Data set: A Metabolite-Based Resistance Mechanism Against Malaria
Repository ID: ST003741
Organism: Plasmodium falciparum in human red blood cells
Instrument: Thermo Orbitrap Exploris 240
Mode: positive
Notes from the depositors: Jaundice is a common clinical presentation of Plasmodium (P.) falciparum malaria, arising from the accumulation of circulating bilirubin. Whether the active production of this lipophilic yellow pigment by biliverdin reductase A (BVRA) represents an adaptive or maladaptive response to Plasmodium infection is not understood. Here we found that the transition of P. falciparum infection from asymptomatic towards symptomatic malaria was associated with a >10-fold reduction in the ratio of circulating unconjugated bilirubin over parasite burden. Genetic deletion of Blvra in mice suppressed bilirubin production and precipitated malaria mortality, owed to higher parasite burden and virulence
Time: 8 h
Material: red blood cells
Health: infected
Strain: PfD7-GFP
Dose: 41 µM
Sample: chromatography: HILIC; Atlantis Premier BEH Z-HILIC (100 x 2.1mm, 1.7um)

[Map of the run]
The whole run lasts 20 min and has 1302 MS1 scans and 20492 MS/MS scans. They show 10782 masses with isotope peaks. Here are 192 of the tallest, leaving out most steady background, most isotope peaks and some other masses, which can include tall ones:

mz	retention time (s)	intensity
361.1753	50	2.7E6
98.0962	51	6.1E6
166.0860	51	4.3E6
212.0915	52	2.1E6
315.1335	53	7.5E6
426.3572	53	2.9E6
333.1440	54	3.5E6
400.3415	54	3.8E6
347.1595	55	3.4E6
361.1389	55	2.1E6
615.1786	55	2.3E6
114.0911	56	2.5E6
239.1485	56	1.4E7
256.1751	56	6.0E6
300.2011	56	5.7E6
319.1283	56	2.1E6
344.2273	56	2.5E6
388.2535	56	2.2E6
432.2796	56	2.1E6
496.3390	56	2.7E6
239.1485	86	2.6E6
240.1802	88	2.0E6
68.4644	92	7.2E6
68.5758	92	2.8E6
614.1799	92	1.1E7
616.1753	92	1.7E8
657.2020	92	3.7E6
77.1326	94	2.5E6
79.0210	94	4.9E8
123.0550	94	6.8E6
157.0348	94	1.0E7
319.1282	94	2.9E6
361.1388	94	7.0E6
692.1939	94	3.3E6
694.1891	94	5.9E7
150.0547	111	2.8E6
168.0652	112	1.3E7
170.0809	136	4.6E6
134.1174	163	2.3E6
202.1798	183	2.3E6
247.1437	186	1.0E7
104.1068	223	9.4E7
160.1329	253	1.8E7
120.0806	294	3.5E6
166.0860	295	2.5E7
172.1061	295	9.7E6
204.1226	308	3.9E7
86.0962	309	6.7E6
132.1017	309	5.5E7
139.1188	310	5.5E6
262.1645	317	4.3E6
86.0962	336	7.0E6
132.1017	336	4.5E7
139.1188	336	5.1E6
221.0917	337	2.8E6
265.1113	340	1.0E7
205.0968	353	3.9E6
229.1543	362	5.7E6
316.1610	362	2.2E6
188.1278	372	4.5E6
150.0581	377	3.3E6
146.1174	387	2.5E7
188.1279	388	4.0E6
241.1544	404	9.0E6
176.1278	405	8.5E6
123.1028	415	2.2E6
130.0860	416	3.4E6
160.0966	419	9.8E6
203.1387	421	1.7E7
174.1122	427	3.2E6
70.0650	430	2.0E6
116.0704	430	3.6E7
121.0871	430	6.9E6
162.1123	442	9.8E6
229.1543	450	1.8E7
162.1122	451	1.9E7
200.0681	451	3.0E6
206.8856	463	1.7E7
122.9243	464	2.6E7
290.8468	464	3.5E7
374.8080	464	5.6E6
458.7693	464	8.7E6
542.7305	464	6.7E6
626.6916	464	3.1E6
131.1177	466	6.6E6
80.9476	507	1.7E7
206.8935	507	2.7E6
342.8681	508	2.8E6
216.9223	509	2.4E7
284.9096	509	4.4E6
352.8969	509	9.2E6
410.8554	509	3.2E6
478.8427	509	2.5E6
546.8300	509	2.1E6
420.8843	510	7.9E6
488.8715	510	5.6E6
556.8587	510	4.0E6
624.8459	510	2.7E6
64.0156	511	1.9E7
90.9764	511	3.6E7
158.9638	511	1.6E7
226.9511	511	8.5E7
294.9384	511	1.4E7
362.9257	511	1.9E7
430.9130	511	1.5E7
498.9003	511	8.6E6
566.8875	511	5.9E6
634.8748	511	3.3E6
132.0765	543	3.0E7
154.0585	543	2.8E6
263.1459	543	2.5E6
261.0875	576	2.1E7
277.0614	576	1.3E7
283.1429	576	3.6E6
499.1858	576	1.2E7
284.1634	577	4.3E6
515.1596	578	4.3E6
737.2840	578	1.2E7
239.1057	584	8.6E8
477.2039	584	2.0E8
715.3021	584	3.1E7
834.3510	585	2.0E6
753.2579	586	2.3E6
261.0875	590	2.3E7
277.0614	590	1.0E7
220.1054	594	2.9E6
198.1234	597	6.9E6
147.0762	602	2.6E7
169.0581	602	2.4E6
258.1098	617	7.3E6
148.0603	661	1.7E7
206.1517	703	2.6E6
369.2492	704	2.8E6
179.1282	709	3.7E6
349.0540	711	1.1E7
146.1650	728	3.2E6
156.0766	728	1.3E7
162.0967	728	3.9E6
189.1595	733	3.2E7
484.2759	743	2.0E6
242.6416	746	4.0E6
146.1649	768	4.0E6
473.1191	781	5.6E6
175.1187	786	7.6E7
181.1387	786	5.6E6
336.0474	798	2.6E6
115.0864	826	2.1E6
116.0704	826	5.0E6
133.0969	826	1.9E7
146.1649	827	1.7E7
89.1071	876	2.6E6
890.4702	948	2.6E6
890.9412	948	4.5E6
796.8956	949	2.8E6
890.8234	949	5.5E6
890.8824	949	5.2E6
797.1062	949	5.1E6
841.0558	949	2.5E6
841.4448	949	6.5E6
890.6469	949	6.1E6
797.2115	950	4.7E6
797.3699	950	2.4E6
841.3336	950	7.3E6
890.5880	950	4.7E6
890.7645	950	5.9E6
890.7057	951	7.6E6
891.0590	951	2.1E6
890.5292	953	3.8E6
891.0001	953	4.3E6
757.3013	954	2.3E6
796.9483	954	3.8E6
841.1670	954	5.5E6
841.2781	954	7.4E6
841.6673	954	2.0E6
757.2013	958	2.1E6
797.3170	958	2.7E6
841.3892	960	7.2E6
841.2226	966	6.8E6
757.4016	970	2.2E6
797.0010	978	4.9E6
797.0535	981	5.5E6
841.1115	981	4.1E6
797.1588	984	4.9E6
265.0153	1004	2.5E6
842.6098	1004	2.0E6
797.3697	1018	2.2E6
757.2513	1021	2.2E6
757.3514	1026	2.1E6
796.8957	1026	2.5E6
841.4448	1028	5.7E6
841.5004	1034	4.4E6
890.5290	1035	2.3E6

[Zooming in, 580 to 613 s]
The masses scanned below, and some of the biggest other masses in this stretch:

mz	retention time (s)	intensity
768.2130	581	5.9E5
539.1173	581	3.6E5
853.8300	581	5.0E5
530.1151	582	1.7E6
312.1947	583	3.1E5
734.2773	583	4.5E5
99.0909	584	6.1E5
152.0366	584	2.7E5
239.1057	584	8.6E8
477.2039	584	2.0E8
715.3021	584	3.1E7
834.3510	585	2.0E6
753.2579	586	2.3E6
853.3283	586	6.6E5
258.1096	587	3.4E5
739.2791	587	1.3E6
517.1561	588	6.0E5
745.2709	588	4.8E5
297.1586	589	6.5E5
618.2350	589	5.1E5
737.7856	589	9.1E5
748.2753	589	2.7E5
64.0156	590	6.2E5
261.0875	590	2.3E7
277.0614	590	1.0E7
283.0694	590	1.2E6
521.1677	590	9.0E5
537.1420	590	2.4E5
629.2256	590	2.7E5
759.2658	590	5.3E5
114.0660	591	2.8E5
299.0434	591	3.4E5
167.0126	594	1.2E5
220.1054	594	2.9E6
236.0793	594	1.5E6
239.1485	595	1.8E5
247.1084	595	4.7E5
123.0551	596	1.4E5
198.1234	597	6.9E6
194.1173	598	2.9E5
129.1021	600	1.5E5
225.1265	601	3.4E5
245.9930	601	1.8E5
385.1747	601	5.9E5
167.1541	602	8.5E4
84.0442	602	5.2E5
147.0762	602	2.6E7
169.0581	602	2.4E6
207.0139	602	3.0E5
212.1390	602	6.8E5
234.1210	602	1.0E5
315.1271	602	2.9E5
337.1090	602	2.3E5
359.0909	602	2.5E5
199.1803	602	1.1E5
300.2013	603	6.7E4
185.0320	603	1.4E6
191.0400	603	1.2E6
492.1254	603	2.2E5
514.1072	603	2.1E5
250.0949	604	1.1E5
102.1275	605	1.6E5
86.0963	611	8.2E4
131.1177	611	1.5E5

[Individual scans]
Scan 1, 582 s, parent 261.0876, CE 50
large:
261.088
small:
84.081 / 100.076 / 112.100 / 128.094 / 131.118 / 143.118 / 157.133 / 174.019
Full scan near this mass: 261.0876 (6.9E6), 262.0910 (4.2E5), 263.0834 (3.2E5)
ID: Best structure, with high confidence: 4-(2-Hydroxyethyl)-1-piperazineethanesulfonic acid, O=S(=O)(O)CCN1CCN(CCO)CC1 (C8H18N2O4S, [M+Na]+).
Chance of each structure for C8H18N2O4S [M+Na]+:
- 4-(2-Hydroxyethyl)-1-piperazineethanesulfonic acid, O=S(=O)(O)CCN1CCN(CCO)CC1, p=98%
- other, p=2%
Peak formulas, by exact mass:
- 261.088 = precursor
- 174.019 = C4H9NNaO3S+
- 157.133 = C8H17N2O+
- 143.118 = C7H15N2O+
- 131.118 = C6H15N2O+
- 100.076 = C5H10NO+
- 84.081 = C5H10N+

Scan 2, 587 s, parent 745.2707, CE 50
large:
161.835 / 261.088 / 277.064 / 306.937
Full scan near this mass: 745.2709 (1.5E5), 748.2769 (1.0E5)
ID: Likely multiply charged ion. This ion alone may not settle the call.

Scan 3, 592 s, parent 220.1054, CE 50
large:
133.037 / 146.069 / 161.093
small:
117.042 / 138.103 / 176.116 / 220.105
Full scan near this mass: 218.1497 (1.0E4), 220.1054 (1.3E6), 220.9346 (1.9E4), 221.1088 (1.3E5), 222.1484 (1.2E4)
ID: [M+Na]+ of C9H15N3O2; best candidate, uncertain: Hercynine, C[N+](C)(C)C(Cc1cnc[nH]1)C(=O)[O-].
Chance of each structure for C9H15N3O2 [M+Na]+:
- Hercynine, C[N+](C)(C)C(Cc1cnc[nH]1)C(=O)[O-], p=58%
- other, p=42%
Peak formulas, by exact mass:
- 220.105 = precursor
- 176.116 = C8H15N3Na+
- 146.069 = C6H9N3Na+
- 138.103 = C7H12N3+
- 133.037 = C5H6N2NaO+
- 117.042 = C5H6N2Na+

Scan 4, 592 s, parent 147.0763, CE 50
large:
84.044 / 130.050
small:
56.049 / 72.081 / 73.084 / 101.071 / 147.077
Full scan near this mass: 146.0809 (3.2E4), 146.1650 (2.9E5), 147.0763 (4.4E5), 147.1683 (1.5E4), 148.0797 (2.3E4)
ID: Likely Glutamine, NC(=O)CCC(N)C(=O)O (C5H10N2O3, [M+H]+).
Chance of each structure for C5H10N2O3 [M+H]+:
- Glutamine, NC(=O)CCC(N)C(=O)O, p=78%
- other, p=22%
Peak formulas, by exact mass:
- 147.077 = precursor
- 130.050 = C5H8NO3+
- 101.071 = C4H9N2O+
- 84.044 = C4H6NO+

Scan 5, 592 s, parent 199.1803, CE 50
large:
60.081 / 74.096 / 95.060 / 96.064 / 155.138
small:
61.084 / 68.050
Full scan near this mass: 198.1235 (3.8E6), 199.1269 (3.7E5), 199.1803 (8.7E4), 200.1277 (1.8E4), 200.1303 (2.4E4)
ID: Ion formula probably C11H23N2O+. The spectrum may be mixed.
Peak formulas, by exact mass:
- 95.060 = C5H7N2+
- 74.096 = C4H12N+
- 68.050 = C4H6N+
- 60.081 = C3H10N+

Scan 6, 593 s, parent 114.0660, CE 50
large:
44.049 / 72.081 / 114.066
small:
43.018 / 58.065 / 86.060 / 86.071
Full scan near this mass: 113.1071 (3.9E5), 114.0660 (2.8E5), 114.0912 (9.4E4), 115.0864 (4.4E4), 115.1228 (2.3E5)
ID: Likely Creatinine, CN1CC(=O)NC1=N (C4H7N3O, [M+H]+). Likely class: Carboxylic acids and derivatives.
Chance of each structure for C4H7N3O [M+H]+:
- Creatinine, CN1CC(=O)NC1=N, p=87%
- other, p=13%
Peak formulas, by exact mass:
- 114.066 = precursor
- 86.071 = C3H8N3+
- 58.065 = C3H8N+
- 44.049 = C2H6N+
- 43.018 = C2H3O+

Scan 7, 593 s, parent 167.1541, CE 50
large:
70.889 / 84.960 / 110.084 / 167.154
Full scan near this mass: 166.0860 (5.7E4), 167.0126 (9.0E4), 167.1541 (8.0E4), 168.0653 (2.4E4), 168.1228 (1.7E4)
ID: Ion formula probably C10H19N2+. A better scan would help confirm this. The spectrum may be mixed.

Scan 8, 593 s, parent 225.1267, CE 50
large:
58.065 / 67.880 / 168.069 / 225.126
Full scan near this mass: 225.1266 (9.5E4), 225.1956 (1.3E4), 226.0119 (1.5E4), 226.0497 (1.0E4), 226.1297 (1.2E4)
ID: Ion formula C8H21N2O3S+; adduct and structure open. A better scan would help confirm this.
Peak formulas, by exact mass:
- 225.126 = precursor
- 168.069 = C5H14NO3S+
- 58.065 = C3H8N+

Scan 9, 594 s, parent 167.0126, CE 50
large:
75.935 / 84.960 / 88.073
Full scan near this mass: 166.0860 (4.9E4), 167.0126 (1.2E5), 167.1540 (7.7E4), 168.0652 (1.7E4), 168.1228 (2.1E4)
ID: Likely inorganic or metal-containing ion. A better scan would help confirm this.

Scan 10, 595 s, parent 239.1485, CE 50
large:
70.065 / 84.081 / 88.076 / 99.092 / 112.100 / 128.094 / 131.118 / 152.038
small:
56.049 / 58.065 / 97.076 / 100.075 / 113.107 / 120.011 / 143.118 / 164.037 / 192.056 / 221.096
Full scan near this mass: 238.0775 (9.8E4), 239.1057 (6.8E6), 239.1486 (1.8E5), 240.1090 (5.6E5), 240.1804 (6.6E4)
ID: Small ions: 143.118 C7H15N2O+, 131.118 C6H15N2O+, 100.075 C5H10NO+, 99.092 C5H11N2+, 97.076 C5H9N2+, 88.076 C4H10NO+, 84.081 C5H10N+, 70.065 C4H8N+, 56.049 C3H6N+. The spectrum may be mixed.

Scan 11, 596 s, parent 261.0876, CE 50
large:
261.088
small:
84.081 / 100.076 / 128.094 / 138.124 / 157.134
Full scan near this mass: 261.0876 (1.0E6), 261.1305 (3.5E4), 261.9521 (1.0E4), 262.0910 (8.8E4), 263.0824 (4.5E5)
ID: Likely formula C8H18N2O4S ([M+Na]+, ion C8H18N2NaO4S+).
Chance of each structure for C8H18N2O4S [M+Na]+:
- 4-(2-Hydroxyethyl)-1-piperazineethanesulfonic acid, O=S(=O)(O)CCN1CCN(CCO)CC1, p=32%
- CC(=O)NCCCN(C)CCS(=O)(=O)O (in silico), p=4%
- other, p=64%
Peak formulas, by exact mass:
- 261.088 = precursor
- 157.134 = C8H17N2O+
- 100.076 = C5H10NO+
- 84.081 = C5H10N+

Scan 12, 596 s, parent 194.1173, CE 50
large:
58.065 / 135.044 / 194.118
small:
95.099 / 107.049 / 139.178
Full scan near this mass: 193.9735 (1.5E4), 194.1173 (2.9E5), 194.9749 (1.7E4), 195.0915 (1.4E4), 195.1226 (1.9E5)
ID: Precursor loses C3H9N to 135.044. Small ions: 107.049 C7H7O+, 58.065 C3H8N+.

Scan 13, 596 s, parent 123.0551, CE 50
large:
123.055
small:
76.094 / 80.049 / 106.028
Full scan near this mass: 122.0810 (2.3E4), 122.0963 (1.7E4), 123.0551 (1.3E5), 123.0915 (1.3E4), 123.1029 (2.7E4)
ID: Likely formula C6H6N2O ([M+H]+, ion C6H7N2O+).
Chance of each structure for C6H6N2O [M+H]+:
- Nicotinamide, NC(=O)c1cccnc1, p=49%
- Isonicotinamide, NC(=O)c1ccncc1, p=7%
- other, p=44%
Peak formulas, by exact mass:
- 123.055 = precursor
- 106.028 = C6H4NO+
- 80.049 = C5H6N+

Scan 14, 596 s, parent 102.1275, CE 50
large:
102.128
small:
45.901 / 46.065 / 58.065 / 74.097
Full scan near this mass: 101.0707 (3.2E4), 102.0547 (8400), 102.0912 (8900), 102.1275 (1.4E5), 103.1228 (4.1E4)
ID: Likely Triethylamine, CCN(CC)CC (C6H15N, [M+H]+).
Chance of each structure for C6H15N [M+H]+:
- Triethylamine, CCN(CC)CC, p=71%
- other, p=29%
Peak formulas, by exact mass:
- 102.128 = precursor
- 74.097 = C4H12N+
- 58.065 = C3H8N+
- 46.065 = C2H8N+

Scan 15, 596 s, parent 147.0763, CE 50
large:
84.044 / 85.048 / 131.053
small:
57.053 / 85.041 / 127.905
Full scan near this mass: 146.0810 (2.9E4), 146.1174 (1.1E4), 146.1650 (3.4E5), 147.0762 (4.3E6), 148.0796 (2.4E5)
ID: Ion formula C5H11N2O3+; adduct and structure open. Some main peaks are unassigned, so the spectrum may be mixed.

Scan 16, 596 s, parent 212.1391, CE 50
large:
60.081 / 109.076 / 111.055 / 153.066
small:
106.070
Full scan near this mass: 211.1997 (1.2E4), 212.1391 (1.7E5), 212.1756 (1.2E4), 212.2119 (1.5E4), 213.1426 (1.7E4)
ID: Likely formula C10H17N3O2 ([M+H]+, ion C10H18N3O2+).
Peak formulas, by exact mass:
- 153.066 = C7H9N2O2+
- 111.055 = C5H7N2O+
- 109.076 = C6H9N2+
- 60.081 = C3H10N+

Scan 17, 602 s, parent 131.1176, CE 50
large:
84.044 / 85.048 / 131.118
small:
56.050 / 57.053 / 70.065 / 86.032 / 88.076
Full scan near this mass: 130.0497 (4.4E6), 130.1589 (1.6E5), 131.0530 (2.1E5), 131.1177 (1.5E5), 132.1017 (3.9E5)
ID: Ion formula probably C6H15N2O+. Possibly formed in the source. Some main peaks are unassigned, so the spectrum may be mixed. The spectrum may be mixed.

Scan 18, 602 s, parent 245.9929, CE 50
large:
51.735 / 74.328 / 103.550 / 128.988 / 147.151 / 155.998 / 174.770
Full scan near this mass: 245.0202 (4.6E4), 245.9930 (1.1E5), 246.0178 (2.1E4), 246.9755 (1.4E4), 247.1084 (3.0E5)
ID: Likely inorganic or metal-containing ion. A better scan would help confirm this.

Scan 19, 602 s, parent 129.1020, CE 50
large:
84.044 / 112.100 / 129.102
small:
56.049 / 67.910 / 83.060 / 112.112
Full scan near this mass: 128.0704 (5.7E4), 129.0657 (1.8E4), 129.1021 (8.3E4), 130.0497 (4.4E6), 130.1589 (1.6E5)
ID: Likely formula C6H12N2O ([M+H]+, ion C6H13N2O+).
Peak formulas, by exact mass:
- 129.102 = precursor
- 84.044 = C4H6NO+
- 83.060 = C4H7N2+
- 56.049 = C3H6N+

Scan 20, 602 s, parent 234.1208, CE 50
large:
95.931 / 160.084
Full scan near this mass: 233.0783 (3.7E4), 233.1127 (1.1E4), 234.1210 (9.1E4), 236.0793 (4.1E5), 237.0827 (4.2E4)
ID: Appears at about the same time as scan 16, and together they fit one molecule, C10H17N3O2, as [M+H]+ there and [M+Na]+ here. So this ion is probably C10H17N3NaO2+.
Peak formulas, by exact mass:
- 160.084 = C7H11N3Na+

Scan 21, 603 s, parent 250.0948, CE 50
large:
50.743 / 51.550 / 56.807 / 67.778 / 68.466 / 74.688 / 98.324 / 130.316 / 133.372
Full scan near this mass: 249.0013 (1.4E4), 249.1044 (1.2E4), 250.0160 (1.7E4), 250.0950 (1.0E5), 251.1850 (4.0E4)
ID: Comes out with scan 16, and together they fit one molecule, C10H17N3O2, as [M+H]+ there and [M+K]+ here. So this ion is probably C10H17KN3O2+.

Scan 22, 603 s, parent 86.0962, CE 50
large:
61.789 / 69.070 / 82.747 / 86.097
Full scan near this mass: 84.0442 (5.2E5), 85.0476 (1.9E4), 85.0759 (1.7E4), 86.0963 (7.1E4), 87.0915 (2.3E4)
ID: Ion formula C5H12N+; adduct and structure open. A better scan would help confirm this.

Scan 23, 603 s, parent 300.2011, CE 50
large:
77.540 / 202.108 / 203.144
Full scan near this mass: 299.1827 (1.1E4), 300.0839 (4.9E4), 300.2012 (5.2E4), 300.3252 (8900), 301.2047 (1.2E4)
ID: Ion formula probably C12H30NO7+. This ion alone may not settle the call. Some main peaks are unassigned, so the spectrum may be mixed. The spectrum may be mixed.

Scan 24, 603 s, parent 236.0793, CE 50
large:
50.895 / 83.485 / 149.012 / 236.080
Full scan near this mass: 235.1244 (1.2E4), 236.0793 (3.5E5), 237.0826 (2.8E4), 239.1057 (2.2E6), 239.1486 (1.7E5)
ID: Elutes with scan 3, and together they fit one molecule, C9H15N3O2, as [M+Na]+ there and [M+K]+ here. [M+K]+ of C9H15N3O2; best candidate, uncertain: Hercynine, C[N+](C)(C)C(Cc1cnc[nH]1)C(=O)[O-]. This ion alone may not settle the call.
Peak formulas, by exact mass:
- 236.080 = precursor
- 149.012 = C5H6KN2O+

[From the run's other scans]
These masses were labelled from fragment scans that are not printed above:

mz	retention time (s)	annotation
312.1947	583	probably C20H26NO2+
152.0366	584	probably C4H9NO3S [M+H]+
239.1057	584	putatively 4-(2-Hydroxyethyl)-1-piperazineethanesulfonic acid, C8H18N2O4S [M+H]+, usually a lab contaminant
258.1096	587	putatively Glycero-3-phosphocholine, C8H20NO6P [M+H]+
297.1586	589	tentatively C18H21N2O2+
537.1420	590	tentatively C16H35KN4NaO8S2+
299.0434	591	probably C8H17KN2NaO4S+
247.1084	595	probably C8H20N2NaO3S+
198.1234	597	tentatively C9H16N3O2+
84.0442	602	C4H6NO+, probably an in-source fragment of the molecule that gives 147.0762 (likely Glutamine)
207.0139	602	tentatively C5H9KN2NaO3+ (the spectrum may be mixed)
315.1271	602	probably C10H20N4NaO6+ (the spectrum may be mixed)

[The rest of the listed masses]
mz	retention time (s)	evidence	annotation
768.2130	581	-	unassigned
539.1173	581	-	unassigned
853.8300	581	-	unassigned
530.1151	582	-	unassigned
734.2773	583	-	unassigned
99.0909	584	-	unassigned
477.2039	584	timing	probably [2M+H]+ of the molecule that gives 239.1057 (C8H18N2O4S), usually a lab contaminant
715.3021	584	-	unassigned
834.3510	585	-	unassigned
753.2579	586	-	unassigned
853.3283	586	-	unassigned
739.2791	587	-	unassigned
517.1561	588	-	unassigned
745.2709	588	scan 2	probably a multiply charged ion
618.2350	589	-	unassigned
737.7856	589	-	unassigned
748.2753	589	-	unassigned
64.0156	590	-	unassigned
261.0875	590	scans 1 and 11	4-(2-Hydroxyethyl)-1-piperazineethanesulfonic acid, C8H18N2O4S [M+Na]+, usually a lab contaminant
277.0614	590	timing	probably [M+K]+ of the molecule that gives 261.0875 (C8H18N2O4S), usually a lab contaminant
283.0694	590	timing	probably [M+2Na-H]+ of the molecule that gives 261.0875 (C8H18N2O4S), usually a lab contaminant
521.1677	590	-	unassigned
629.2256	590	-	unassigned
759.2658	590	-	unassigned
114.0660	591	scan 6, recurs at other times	likely Creatinine, C4H7N3O [M+H]+ (perhaps background, or a peak's tail)
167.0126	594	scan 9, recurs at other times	probably an inorganic or metal-containing ion (perhaps background, or a peak's tail)
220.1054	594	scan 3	tentatively Hercynine, C9H15N3O2 [M+Na]+
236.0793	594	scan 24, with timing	probably [M+K]+ of the molecule that gives 220.1054 (tentatively Hercynine)
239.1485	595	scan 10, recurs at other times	unassigned (perhaps background, or a peak's tail)
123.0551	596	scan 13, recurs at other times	probably C6H6N2O [M+H]+ (perhaps background, or a peak's tail)
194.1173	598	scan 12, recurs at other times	unassigned (perhaps background, or a peak's tail)
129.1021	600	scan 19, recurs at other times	probably C6H12N2O [M+H]+ (perhaps background, or a peak's tail)
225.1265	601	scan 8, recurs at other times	probably C8H21N2O3S+ (perhaps background, or a peak's tail)
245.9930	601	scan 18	probably an inorganic or metal-containing ion
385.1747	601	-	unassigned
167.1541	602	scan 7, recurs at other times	tentatively C10H19N2+ (the spectrum may be mixed) (perhaps background, or a peak's tail)
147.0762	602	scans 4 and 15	likely Glutamine, C5H10N2O3 [M+H]+
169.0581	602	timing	probably [M+Na]+ of the molecule that gives 147.0762 (likely Glutamine)
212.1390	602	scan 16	probably C10H17N3O2 [M+H]+
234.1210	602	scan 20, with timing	probably [M+Na]+ of the molecule that gives 212.1390 (C10H17N3O2)
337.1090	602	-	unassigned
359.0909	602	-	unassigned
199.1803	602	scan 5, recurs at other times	tentatively C11H23N2O+ (the spectrum may be mixed) (perhaps background, or a peak's tail)
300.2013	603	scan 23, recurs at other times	tentatively C12H30NO7+ (the spectrum may be mixed) (perhaps background, or a peak's tail)
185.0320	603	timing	probably [M+K]+ of the molecule that gives 147.0762 (likely Glutamine)
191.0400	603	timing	probably [M+2Na-H]+ of the molecule that gives 147.0762 (likely Glutamine)
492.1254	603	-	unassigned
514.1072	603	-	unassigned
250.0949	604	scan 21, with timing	probably [M+K]+ of the molecule that gives 212.1390 (C10H17N3O2)
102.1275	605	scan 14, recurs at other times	likely Triethylamine, C6H15N [M+H]+, usually a lab contaminant (perhaps background, or a peak's tail)
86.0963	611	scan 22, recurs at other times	probably C5H12N+ (perhaps background, or a peak's tail)
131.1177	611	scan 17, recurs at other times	tentatively C6H15N2O+ (the spectrum may be mixed) (perhaps background, or a peak's tail)

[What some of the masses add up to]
- At 584 s, 2 masses probably come from one molecule, putatively 4-(2-Hydroxyethyl)-1-piperazineethanesulfonic acid (C8H18N2O4S), usually a lab contaminant: 239.1057 [M+H]+ and 477.2039 [2M+H]+.
- At 590 s, 3 masses probably come from one molecule, 4-(2-Hydroxyethyl)-1-piperazineethanesulfonic acid (C8H18N2O4S), usually a lab contaminant: 261.0875 [M+Na]+, 277.0614 [M+K]+ and 283.0694 [M+2Na-H]+.
- At 594 s, 2 masses probably come from one molecule, tentatively Hercynine (C9H15N3O2): 220.1054 [M+Na]+ and 236.0793 [M+K]+.
- At 602 s, 5 masses probably come from one molecule, likely Glutamine (C5H10N2O3): 147.0762 [M+H]+, 169.0581 [M+Na]+, 185.0320 [M+K]+, 191.0400 [M+2Na-H]+ and 84.0442 fragment.
- At 602 s, 3 masses probably come from one molecule, C10H17N3O2: 212.1390 [M+H]+, 234.1210 [M+Na]+ and 250.0949 [M+K]+.